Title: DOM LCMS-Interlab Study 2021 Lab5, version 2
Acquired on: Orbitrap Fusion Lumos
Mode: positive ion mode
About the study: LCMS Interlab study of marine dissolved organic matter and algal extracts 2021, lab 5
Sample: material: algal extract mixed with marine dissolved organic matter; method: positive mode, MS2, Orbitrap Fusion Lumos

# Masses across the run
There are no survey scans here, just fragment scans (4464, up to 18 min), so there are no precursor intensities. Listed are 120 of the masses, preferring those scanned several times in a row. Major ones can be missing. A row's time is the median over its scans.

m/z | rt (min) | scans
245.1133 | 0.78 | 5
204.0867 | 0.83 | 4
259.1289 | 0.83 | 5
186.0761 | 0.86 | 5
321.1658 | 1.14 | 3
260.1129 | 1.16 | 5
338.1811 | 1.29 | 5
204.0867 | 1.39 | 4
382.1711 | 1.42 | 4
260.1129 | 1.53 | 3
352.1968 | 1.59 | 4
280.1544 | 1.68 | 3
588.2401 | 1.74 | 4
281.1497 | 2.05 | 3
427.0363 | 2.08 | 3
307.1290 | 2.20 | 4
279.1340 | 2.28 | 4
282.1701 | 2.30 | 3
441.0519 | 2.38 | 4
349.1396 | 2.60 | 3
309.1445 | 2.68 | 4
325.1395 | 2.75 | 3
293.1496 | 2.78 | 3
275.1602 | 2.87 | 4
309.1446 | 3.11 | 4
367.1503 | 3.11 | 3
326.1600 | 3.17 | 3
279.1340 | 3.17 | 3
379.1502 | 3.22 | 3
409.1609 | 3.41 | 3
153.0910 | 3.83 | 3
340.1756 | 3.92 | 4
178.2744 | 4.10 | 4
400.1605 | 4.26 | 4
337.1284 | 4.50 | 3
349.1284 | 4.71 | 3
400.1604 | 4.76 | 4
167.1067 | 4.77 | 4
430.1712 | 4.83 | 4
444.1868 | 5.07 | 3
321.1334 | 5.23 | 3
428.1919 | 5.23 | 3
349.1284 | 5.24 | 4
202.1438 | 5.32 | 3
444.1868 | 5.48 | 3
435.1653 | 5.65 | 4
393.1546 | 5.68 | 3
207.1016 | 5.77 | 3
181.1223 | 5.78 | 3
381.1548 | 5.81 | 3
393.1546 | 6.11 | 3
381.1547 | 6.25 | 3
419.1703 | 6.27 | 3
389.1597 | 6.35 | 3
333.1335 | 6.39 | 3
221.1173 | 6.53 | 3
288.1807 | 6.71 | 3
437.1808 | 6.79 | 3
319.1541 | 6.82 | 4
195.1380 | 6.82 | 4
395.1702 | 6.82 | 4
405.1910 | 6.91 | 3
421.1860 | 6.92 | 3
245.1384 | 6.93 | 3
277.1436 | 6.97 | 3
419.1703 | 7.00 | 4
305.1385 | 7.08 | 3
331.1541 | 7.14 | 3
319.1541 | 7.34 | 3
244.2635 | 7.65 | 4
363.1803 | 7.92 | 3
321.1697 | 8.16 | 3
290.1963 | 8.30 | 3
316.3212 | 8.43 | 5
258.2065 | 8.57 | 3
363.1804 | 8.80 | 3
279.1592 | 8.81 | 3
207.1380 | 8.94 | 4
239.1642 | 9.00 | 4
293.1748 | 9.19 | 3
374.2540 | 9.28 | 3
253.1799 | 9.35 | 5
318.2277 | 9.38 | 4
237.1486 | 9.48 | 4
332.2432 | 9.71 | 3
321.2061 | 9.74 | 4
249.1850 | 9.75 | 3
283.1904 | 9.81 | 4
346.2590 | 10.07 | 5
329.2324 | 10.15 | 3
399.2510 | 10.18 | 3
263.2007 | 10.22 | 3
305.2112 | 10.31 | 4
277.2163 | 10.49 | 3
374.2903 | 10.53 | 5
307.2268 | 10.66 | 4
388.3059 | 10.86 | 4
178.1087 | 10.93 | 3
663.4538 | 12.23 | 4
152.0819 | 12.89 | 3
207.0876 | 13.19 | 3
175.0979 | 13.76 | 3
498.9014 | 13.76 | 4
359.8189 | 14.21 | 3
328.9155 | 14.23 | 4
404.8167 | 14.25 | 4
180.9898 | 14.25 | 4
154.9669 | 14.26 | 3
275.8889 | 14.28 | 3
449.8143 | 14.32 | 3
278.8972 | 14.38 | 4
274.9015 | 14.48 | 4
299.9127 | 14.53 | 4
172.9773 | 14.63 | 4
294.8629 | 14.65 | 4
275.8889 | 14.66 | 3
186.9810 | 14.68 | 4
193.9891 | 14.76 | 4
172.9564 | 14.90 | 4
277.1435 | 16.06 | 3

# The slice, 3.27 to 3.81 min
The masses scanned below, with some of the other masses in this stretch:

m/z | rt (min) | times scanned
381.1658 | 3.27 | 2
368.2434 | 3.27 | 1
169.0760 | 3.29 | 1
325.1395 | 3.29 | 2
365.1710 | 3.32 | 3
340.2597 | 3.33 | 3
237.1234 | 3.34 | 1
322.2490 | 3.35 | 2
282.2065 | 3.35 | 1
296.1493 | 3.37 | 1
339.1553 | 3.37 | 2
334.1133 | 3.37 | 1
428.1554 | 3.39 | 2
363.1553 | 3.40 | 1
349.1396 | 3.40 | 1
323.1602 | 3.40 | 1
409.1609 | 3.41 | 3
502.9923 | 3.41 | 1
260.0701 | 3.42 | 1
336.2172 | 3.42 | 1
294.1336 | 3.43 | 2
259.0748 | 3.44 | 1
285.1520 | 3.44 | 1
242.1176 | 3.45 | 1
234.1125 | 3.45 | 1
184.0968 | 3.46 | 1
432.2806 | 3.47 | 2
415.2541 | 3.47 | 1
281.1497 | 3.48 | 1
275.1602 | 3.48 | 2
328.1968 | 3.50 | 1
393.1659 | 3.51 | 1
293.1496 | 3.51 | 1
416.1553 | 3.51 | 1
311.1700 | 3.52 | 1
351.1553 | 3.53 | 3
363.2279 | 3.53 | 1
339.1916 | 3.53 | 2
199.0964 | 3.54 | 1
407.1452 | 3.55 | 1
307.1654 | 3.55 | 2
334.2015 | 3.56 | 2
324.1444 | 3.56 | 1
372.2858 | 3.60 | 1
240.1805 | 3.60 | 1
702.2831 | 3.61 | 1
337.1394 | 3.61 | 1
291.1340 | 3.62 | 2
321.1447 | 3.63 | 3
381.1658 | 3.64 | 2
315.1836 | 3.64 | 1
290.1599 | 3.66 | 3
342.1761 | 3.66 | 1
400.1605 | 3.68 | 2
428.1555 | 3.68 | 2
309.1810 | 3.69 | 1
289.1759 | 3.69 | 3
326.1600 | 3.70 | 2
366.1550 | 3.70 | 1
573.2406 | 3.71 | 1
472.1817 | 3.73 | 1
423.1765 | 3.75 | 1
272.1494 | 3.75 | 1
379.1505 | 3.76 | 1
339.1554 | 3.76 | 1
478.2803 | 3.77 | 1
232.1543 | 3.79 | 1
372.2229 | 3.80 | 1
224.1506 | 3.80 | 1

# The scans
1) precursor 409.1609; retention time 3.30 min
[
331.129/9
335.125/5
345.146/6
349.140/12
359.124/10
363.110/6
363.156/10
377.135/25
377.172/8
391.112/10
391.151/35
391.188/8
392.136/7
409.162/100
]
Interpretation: Ion C19H25N2O8+, likely [M+H]+ of C19H24N2O8; structure open.

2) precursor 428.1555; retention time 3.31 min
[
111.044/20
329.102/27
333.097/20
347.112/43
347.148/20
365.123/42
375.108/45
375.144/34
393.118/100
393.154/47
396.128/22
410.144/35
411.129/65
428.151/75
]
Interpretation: Precursor loses NH3 to 411.129, H2O to 410.144, CH4O to 396.128, H2O + NH3 to 393.118. Low-mass fragments fit 111.044 C6H7O2+.

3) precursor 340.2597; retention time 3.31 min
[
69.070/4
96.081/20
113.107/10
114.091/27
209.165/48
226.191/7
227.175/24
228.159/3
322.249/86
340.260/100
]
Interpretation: [M+H]+ of C18H33N3O3, probably O=C1CCCCCNC(=O)CCCCCNC(=O)CCCCCN1. Likely class: Lactams.
Chance of each structure for C18H33N3O3 [M+H]+:
0.75 O=C1CCCCCNC(=O)CCCCCNC(=O)CCCCCN1
0.25 not listed
Assigned peaks:
340.260 = C18H34N3O3+ precursor
322.249 = C18H32N3O2+
227.175 = C12H23N2O2+
226.191 = C12H24N3O+
209.165 = C12H21N2O+
114.091 = C6H12NO+
113.107 = C6H13N2+
96.081 = C6H10N+
69.070 = C5H9+

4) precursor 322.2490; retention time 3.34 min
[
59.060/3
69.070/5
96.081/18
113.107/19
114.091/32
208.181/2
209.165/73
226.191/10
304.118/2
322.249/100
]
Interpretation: Comes out with scan 3, and together they fit one molecule, C18H33N3O3, as [M+H]+ there and [M+H-H2O]+ here. That would make the ion C18H32N3O2+.
Assigned peaks:
322.249 = C18H32N3O2+ precursor
226.191 = C12H24N3O+
209.165 = C12H21N2O+
114.091 = C6H12NO+
113.107 = C6H13N2+
96.081 = C6H10N+
69.070 = C5H9+
59.060 = C2H7N2+

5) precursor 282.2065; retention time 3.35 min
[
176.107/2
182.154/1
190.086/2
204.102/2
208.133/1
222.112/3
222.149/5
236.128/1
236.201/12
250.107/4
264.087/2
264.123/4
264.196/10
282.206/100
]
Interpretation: Ion formula C16H28NO3+; adduct and structure open.
Assigned peaks:
282.206 = C16H28NO3+ precursor
264.196 = C16H26NO2+
236.201 = C15H26NO+
222.149 = C13H20NO2+
208.133 = C12H18NO2+
182.154 = C11H20NO+

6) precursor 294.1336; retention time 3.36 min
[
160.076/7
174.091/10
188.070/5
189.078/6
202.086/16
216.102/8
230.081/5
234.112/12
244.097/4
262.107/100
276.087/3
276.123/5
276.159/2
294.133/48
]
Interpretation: Ion formula C15H20NO5+; adduct and structure open.
Assigned peaks:
294.133 = C15H20NO5+ precursor
276.123 = C15H18NO4+
262.107 = C14H16NO4+
244.097 = C14H14NO3+
234.112 = C13H16NO3+
230.081 = C13H12NO3+
216.102 = C13H14NO2+
202.086 = C12H12NO2+
188.070 = C11H10NO2+
174.091 = C11H12NO+
160.076 = C10H10NO+

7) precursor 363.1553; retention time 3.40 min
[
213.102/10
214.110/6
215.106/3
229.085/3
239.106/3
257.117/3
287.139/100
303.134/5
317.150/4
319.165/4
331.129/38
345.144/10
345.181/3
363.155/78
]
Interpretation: Ion formula C18H23N2O6+; adduct and structure open.
Assigned peaks:
363.155 = C18H23N2O6+ precursor
345.144 = C18H21N2O5+
331.129 = C17H19N2O5+
319.165 = C17H23N2O4+
303.134 = C16H19N2O4+
287.139 = C16H19N2O3+
213.102 = C13H13N2O+

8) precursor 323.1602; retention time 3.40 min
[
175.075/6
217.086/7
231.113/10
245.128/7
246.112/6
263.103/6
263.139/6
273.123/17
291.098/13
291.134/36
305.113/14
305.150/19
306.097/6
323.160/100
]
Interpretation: Ion formula C16H23N2O5+; adduct and structure open.
Assigned peaks:
323.160 = C16H23N2O5+ precursor
305.150 = C16H21N2O4+
291.134 = C15H19N2O4+
273.123 = C15H17N2O3+
263.139 = C14H19N2O3+
263.103 = C13H15N2O4+
246.112 = C14H16NO3+
245.128 = C14H17N2O2+
231.113 = C13H15N2O2+
217.086 = C13H13O3+
175.075 = C11H11O2+

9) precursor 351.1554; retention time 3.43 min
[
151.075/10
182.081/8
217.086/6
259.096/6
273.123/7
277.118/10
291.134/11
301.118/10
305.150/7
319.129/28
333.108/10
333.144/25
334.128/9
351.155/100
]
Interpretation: Ion formula C17H23N2O6+; adduct and structure open.
Assigned peaks:
351.155 = C17H23N2O6+ precursor
334.128 = C17H20NO6+
333.144 = C17H21N2O5+
319.129 = C16H19N2O5+
305.150 = C16H21N2O4+
301.118 = C16H17N2O4+
291.134 = C15H19N2O4+
277.118 = C14H17N2O4+
273.123 = C15H17N2O3+
259.096 = C15H15O4+
217.086 = C13H13O3+
182.081 = C9H12NO3+
151.075 = C9H11O2+

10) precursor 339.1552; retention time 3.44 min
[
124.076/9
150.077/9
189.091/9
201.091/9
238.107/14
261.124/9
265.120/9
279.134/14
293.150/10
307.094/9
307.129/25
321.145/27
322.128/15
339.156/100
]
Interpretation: Ion formula C16H23N2O6+; adduct and structure open.
Chance of each structure:
0.34 Pyriferine b, C=C1CCC(OC)C(=O)C1=C(O)C1(C)NC(=O)CCC(N)C(=O)O1 as [M+H]+
0.05 Pyriferine A, COC1CCC(C)(O)C(=C(O)C2(C)NC(=O)CCC(N)C(=O)O2)C1=O as [M+H-H2O]+
0.61 not listed
Assigned peaks:
339.156 = C16H23N2O6+ precursor
322.128 = C16H20NO6+
321.145 = C16H21N2O5+
307.129 = C15H19N2O5+
279.134 = C14H19N2O4+
261.124 = C14H17N2O3+
238.107 = C12H16NO4+
201.091 = C13H13O2+
189.091 = C12H13O2+
124.076 = C7H10NO+

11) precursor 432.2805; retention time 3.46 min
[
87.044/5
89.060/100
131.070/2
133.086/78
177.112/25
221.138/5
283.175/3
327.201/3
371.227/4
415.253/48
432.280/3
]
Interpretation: [M+NH4]+ of C18H38O10, probably Nonaethylene glycol, OCCOCCOCCOCCOCCOCCOCCOCCOCCO. Likely class: Organooxygen compounds.
Chance of each structure for C18H38O10 [M+NH4]+:
0.88 Nonaethylene glycol, OCCOCCOCCOCCOCCOCCOCCOCCOCCO
0.12 not listed
Assigned peaks:
432.280 = C18H42NO10+ precursor
415.253 = C18H39O10+
221.138 = C10H21O5+ (piece *CCOCCOCCOCCOCCO)
177.112 = C8H17O4+ (piece *CCOCCOCCOCCO)
133.086 = C6H13O3+ (piece *CCOCCOCCO)
89.060 = C4H9O2+ (piece *CCOCCO)
87.044 = C4H7O2+

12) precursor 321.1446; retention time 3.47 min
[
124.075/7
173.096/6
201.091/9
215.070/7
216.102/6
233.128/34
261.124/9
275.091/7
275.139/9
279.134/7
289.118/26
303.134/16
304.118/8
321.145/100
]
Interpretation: Ion formula C16H21N2O5+; adduct and structure open.
Assigned peaks:
321.145 = C16H21N2O5+ precursor
304.118 = C16H18NO5+
303.134 = C16H19N2O4+
289.118 = C15H17N2O4+
279.134 = C14H19N2O4+
275.139 = C15H19N2O3+
275.091 = C15H15O5+
261.124 = C14H17N2O3+
233.128 = C13H17N2O2+
216.102 = C13H14NO2+
215.070 = C13H11O3+
201.091 = C13H13O2+
173.096 = C12H13O+
124.075 = C7H10NO+

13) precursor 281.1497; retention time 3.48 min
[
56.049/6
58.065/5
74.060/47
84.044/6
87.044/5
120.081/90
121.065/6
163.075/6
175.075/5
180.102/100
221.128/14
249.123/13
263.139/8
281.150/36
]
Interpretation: Ion C14H21N2O4+, likely [M+H]+ of C14H20N2O4; structure open. Likely class: Carboxylic acids and derivatives.
Chance of each structure for C14H20N2O4 [M+H]+:
0.21 COC(=O)C(Cc1ccccc1)NC(=O)C(N)C(C)O (in silico)
0.79 not listed
Assigned peaks:
281.150 = C14H21N2O4+ precursor
263.139 = C14H19N2O3+
249.123 = C13H17N2O3+
221.128 = C12H17N2O2+
180.102 = C10H14NO2+
175.075 = C11H11O2+
163.075 = C10H11O2+
121.065 = C8H9O+
120.081 = C8H10N+
87.044 = C4H7O2+
84.044 = C4H6NO+
74.060 = C3H8NO+
58.065 = C3H8N+
56.049 = C3H6N+

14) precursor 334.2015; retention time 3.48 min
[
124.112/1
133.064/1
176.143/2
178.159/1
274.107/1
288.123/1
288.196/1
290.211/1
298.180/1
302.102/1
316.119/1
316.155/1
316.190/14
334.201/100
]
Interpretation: Ion C19H28NO4+, likely [M+H]+ of C19H27NO4; structure open.
Assigned peaks:
334.201 = C19H28NO4+ precursor
316.190 = C19H26NO3+
298.180 = C19H24NO2+
290.211 = C18H28NO2+
288.196 = C18H26NO2+
178.159 = C12H20N+
176.143 = C12H18N+
133.064 = C9H9O+
124.112 = C8H14N+

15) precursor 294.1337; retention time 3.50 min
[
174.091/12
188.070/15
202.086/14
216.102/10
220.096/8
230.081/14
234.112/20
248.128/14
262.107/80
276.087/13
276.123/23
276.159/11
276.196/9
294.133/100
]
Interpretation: Ion formula C15H20NO5+; adduct and structure open.
Assigned peaks:
294.133 = C15H20NO5+ precursor
276.123 = C15H18NO4+
262.107 = C14H16NO4+
248.128 = C14H18NO3+
234.112 = C13H16NO3+
230.081 = C13H12NO3+
220.096 = C12H14NO3+
216.102 = C13H14NO2+
202.086 = C12H12NO2+
188.070 = C11H10NO2+
174.091 = C11H12NO+

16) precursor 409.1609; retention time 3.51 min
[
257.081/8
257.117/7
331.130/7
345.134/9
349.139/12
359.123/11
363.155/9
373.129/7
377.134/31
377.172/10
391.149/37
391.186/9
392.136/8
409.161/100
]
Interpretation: Ion C19H25N2O8+, likely [M+H]+ of C19H24N2O8; structure open.
Assigned peaks:
409.161 = C19H25N2O8+ precursor
391.149 = C19H23N2O7+
377.134 = C18H21N2O7+
363.155 = C18H23N2O6+
359.123 = C18H19N2O6+
349.139 = C17H21N2O6+
257.117 = C16H17O3+
257.081 = C15H13O4+

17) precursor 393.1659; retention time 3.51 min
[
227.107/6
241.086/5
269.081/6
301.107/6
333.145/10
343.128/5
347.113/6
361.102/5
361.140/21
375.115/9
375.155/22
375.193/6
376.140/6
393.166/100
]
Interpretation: Best ion formula, uncertain: C19H25N2O7+.
Assigned peaks:
393.166 = C19H25N2O7+ precursor
375.155 = C19H23N2O6+
361.140 = C18H21N2O6+
347.113 = C18H19O7+
343.128 = C18H19N2O5+
333.145 = C17H21N2O5+
301.107 = C17H17O5+
269.081 = C16H13O4+
241.086 = C15H13O3+
227.107 = C15H15O2+

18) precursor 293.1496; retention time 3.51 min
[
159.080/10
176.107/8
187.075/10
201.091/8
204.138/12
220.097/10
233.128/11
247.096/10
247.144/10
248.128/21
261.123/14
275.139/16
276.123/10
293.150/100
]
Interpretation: Ion formula C15H21N2O4+; adduct and structure open.
Assigned peaks:
293.150 = C15H21N2O4+ precursor
276.123 = C15H18NO4+
275.139 = C15H19N2O3+
261.123 = C14H17N2O3+
248.128 = C14H18NO3+
247.144 = C14H19N2O2+
247.096 = C14H15O4+
233.128 = C13H17N2O2+
220.097 = C12H14NO3+
204.138 = C13H18NO+
201.091 = C13H13O2+
187.075 = C12H11O2+
176.107 = C11H14NO+
159.080 = C11H11O+

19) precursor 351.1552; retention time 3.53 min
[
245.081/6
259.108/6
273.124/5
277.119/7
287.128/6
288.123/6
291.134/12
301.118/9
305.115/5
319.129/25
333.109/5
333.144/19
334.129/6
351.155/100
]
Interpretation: Ion formula C17H23N2O6+; adduct and structure open.
Assigned peaks:
351.155 = C17H23N2O6+ precursor
334.129 = C17H20NO6+
333.144 = C17H21N2O5+
319.129 = C16H19N2O5+
301.118 = C16H17N2O4+
291.134 = C15H19N2O4+
288.123 = C16H18NO4+
277.119 = C14H17N2O4+
273.124 = C15H17N2O3+
259.108 = C14H15N2O3+
245.081 = C14H13O4+

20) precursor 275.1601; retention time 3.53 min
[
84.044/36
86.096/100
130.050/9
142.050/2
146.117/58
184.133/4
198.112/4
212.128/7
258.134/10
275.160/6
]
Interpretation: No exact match. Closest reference: gamma-Glutamylleucine, CC(C)CC(NC(=O)CCC(N)C(=O)O)C(=O)O ([M+H]+ 261.1445), shifted by +14.0157 (+CH2). Likely C12H22N2O5, observed as [M+H]+. Most simply one more CH2 (methylated form or homolog), position undetermined.
Assigned peaks:
275.160 = C12H23N2O5+ precursor
258.134 = C12H20NO5+
212.128 = C11H18NO3+
198.112 = C10H16NO3+
184.133 = C10H18NO2+
146.117 = C7H16NO2+
142.050 = C6H8NO3+
130.050 = C5H8NO3+
86.096 = C5H12N+
84.044 = C4H6NO+

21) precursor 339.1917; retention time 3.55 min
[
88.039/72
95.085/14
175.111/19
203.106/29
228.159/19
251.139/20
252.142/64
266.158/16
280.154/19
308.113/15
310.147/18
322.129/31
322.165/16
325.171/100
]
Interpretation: Best ion formula, uncertain: C17H27N2O5+. A better scan would help confirm this. Much of the strong signal is not assigned to this ion.

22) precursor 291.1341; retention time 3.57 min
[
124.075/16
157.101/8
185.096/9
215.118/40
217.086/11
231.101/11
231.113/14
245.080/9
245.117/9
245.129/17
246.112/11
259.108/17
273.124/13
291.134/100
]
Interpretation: Ion formula C15H19N2O4+; adduct and structure open.
Assigned peaks:
291.134 = C15H19N2O4+ precursor
273.124 = C15H17N2O3+
259.108 = C14H15N2O3+
246.112 = C14H16NO3+
245.129 = C14H17N2O2+
245.080 = C14H13O4+
231.113 = C13H15N2O2+
231.101 = C14H15O3+
217.086 = C13H13O3+
215.118 = C13H15N2O+
185.096 = C13H13O+
157.101 = C12H13+
124.075 = C7H10NO+

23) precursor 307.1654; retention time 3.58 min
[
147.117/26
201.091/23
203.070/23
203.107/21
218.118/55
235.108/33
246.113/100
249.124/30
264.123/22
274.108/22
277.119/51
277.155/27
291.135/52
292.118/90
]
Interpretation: Probably not a sample metabolite as such: calcium adduct ion, CaC10H27N4O4+.

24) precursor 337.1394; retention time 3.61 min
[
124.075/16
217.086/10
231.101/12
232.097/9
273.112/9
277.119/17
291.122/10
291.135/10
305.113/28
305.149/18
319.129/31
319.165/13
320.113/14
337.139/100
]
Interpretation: Ion formula C16H21N2O6+; adduct and structure open.
Assigned peaks:
337.139 = C16H21N2O6+ precursor
320.113 = C16H18NO6+
319.129 = C16H19N2O5+
305.113 = C15H17N2O5+
232.097 = C13H14NO3+
231.101 = C14H15O3+
217.086 = C13H13O3+
124.075 = C7H10NO+

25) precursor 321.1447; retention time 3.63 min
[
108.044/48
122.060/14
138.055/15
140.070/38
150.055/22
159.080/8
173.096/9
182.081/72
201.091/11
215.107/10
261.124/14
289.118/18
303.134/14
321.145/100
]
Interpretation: Ion formula C16H21N2O5+; adduct and structure open.
Assigned peaks:
321.145 = C16H21N2O5+ precursor
303.134 = C16H19N2O4+
289.118 = C15H17N2O4+
261.124 = C14H17N2O3+
215.107 = C14H15O2+
201.091 = C13H13O2+
182.081 = C9H12NO3+
173.096 = C12H13O+
159.080 = C11H11O+
150.055 = C8H8NO2+
140.070 = C7H10NO2+
138.055 = C7H8NO2+
122.060 = C7H8NO+
108.044 = C6H6NO+

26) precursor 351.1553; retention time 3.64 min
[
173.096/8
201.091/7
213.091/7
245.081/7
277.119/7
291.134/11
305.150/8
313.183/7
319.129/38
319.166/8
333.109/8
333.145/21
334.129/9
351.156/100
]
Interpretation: Ion formula C17H23N2O6+; adduct and structure open.
Assigned peaks:
351.156 = C17H23N2O6+ precursor
333.145 = C17H21N2O5+
319.129 = C16H19N2O5+
291.134 = C15H19N2O4+
277.119 = C14H17N2O4+
245.081 = C14H13O4+
213.091 = C14H13O2+
201.091 = C13H13O2+
173.096 = C12H13O+

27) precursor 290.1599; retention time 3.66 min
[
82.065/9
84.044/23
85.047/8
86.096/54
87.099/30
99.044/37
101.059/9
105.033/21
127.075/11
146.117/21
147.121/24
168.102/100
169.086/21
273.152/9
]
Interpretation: Ion formula C13H24NO6+; adduct and structure open.
Assigned peaks:
169.086 = C9H13O3+
168.102 = C9H14NO2+
146.117 = C7H16NO2+
127.075 = C7H11O2+
105.033 = C7H5O+
101.059 = C5H9O2+
99.044 = C5H7O2+
86.096 = C5H12N+
84.044 = C4H6NO+
82.065 = C5H8N+

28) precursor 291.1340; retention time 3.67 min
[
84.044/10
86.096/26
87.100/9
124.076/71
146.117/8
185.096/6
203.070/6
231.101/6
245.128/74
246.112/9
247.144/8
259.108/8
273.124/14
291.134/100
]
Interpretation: Ion formula C15H19N2O4+; adduct and structure open. Possibly formed in the source.
Assigned peaks:
291.134 = C15H19N2O4+ precursor
273.124 = C15H17N2O3+
259.108 = C14H15N2O3+
247.144 = C14H19N2O2+
246.112 = C14H16NO3+
245.128 = C14H17N2O2+
231.101 = C14H15O3+
203.070 = C12H11O3+
185.096 = C13H13O+
124.076 = C7H10NO+
86.096 = C5H12N+
84.044 = C4H6NO+

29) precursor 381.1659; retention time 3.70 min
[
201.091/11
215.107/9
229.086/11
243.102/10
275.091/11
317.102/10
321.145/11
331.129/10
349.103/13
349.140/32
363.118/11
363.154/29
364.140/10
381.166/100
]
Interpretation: Ion C18H25N2O7+, likely [M+H]+ of C18H24N2O7; structure open. A better scan would help confirm this.
Assigned peaks:
381.166 = C18H25N2O7+ precursor
363.154 = C18H23N2O6+
349.140 = C17H21N2O6+
331.129 = C17H19N2O5+
321.145 = C16H21N2O5+
317.102 = C17H17O6+
275.091 = C15H15O5+
243.102 = C15H15O3+
229.086 = C14H13O3+
215.107 = C14H15O2+
201.091 = C13H13O2+

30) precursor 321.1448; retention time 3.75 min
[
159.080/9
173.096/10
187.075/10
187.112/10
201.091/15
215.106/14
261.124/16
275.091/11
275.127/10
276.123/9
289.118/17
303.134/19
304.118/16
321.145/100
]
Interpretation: Ion formula C16H21N2O5+; adduct and structure open.
Assigned peaks:
321.145 = C16H21N2O5+ precursor
304.118 = C16H18NO5+
303.134 = C16H19N2O4+
289.118 = C15H17N2O4+
276.123 = C15H18NO4+
275.091 = C15H15O5+
261.124 = C14H17N2O3+
215.106 = C14H15O2+
201.091 = C13H13O2+
187.112 = C13H15O+
187.075 = C12H11O2+
173.096 = C12H13O+
159.080 = C11H11O+

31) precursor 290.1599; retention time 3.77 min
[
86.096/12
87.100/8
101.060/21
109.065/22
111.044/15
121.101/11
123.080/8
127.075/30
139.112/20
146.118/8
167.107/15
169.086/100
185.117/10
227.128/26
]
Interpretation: Ion formula C13H24NO6+; adduct and structure open.
Assigned peaks:
227.128 = C12H19O4+
185.117 = C10H17O3+
169.086 = C9H13O3+
167.107 = C10H15O2+
139.112 = C9H15O+
127.075 = C7H11O2+
123.080 = C8H11O+
121.101 = C9H13+
111.044 = C6H7O2+
109.065 = C7H9O+
101.060 = C5H9O2+

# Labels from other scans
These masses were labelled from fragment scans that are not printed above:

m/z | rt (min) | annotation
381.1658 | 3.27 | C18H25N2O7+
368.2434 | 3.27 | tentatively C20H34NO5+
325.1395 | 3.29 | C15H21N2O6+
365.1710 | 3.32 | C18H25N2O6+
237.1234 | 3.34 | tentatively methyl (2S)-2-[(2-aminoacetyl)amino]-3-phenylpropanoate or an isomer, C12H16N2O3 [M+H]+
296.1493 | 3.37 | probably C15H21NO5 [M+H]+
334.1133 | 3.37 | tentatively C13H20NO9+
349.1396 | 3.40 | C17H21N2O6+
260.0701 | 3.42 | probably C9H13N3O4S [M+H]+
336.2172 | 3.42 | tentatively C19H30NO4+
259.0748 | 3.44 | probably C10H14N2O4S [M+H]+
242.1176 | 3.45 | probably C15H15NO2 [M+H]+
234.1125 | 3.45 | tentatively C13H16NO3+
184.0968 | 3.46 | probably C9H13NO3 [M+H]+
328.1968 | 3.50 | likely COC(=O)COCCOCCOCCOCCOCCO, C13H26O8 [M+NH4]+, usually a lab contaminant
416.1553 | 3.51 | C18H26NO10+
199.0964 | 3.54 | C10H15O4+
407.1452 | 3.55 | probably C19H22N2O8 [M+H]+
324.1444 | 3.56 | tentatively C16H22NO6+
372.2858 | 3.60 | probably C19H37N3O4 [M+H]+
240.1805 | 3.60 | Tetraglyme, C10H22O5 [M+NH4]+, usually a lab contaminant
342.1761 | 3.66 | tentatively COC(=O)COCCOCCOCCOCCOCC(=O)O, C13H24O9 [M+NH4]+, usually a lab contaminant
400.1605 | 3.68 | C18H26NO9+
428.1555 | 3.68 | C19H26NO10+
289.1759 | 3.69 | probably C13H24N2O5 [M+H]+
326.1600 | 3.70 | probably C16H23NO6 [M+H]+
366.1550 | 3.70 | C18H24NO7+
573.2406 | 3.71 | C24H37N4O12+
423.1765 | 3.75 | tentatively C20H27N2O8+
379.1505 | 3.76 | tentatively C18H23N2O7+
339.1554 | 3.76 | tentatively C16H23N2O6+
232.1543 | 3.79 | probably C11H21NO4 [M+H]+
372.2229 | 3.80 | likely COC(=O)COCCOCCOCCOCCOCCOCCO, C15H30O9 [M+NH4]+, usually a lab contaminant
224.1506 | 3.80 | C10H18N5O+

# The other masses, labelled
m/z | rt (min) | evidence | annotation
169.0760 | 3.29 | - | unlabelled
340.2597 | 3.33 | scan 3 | likely O=C1CCCCCNC(=O)CCCCCNC(=O)CCCCCN1, C18H33N3O3 [M+H]+, usually a lab contaminant
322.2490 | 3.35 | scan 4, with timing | probably [M+H-H2O]+ of the molecule that gives 340.2597 (likely O=C1CCCCCNC(=O)CCCCCNC(=O)CCCCCN1), usually a lab contaminant
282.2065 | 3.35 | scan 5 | C16H28NO3+
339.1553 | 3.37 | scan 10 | C16H23N2O6+
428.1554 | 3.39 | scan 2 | unlabelled
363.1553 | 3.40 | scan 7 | C18H23N2O6+
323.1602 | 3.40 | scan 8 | C16H23N2O5+
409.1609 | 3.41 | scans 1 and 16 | probably C19H24N2O8 [M+H]+
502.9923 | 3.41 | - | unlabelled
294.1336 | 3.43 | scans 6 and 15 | C15H20NO5+
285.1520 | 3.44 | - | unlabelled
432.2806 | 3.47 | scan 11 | likely Nonaethylene glycol, C18H38O10 [M+NH4]+, usually a lab contaminant
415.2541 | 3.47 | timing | probably [M+H]+ of the molecule that gives 432.2806 (likely Nonaethylene glycol), usually a lab contaminant
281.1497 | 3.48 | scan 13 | probably C14H20N2O4 [M+H]+
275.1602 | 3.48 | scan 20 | probably C12H22N2O5 [M+H]+
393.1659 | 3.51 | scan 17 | tentatively C19H25N2O7+
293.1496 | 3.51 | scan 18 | C15H21N2O4+
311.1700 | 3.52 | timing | probably [M+H]+ of the molecule that gives 328.1968 (likely COC(=O)COCCOCCOCCOCCOCCO), usually a lab contaminant
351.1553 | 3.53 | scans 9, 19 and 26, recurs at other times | C17H23N2O6+ (perhaps background, or a peak's tail)
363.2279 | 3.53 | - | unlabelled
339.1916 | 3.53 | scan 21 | tentatively C17H27N2O5+ (the spectrum may be mixed)
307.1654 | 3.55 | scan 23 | probably a calcium adduct ion
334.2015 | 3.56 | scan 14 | probably C19H27NO4 [M+H]+
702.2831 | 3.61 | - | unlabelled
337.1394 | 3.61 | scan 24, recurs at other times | C16H21N2O6+ (perhaps background, or a peak's tail)
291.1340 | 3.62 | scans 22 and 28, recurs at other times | C15H19N2O4+ (perhaps background, or a peak's tail)
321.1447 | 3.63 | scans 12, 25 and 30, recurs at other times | C16H21N2O5+ (perhaps background, or a peak's tail)
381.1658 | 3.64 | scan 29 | probably C18H24N2O7 [M+H]+
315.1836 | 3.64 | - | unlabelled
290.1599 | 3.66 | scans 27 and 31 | C13H24NO6+
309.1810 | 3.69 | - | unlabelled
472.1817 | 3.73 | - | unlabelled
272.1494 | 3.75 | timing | probably [M+H-NH3]+ of the molecule that gives 289.1759 (C13H24N2O5)
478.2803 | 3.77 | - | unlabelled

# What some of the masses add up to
- At 3.33 min, 2 masses probably come from one molecule, likely O=C1CCCCCNC(=O)CCCCCNC(=O)CCCCCN1 (C18H33N3O3), usually a lab contaminant: 340.2597 [M+H]+ and 322.2490 [M+H-H2O]+.
- At 3.47 min, 2 masses probably come from one molecule, likely Nonaethylene glycol (C18H38O10), usually a lab contaminant: 432.2806 [M+NH4]+ and 415.2541 [M+H]+.
- At 3.50 min, 2 masses probably come from one molecule, likely COC(=O)COCCOCCOCCOCCOCCO (C13H26O8), usually a lab contaminant: 328.1968 [M+NH4]+ and 311.1700 [M+H]+.
- At 3.69 min, 2 masses probably come from one molecule, C13H24N2O5: 289.1759 [M+H]+ and 272.1494 [M+H-NH3]+.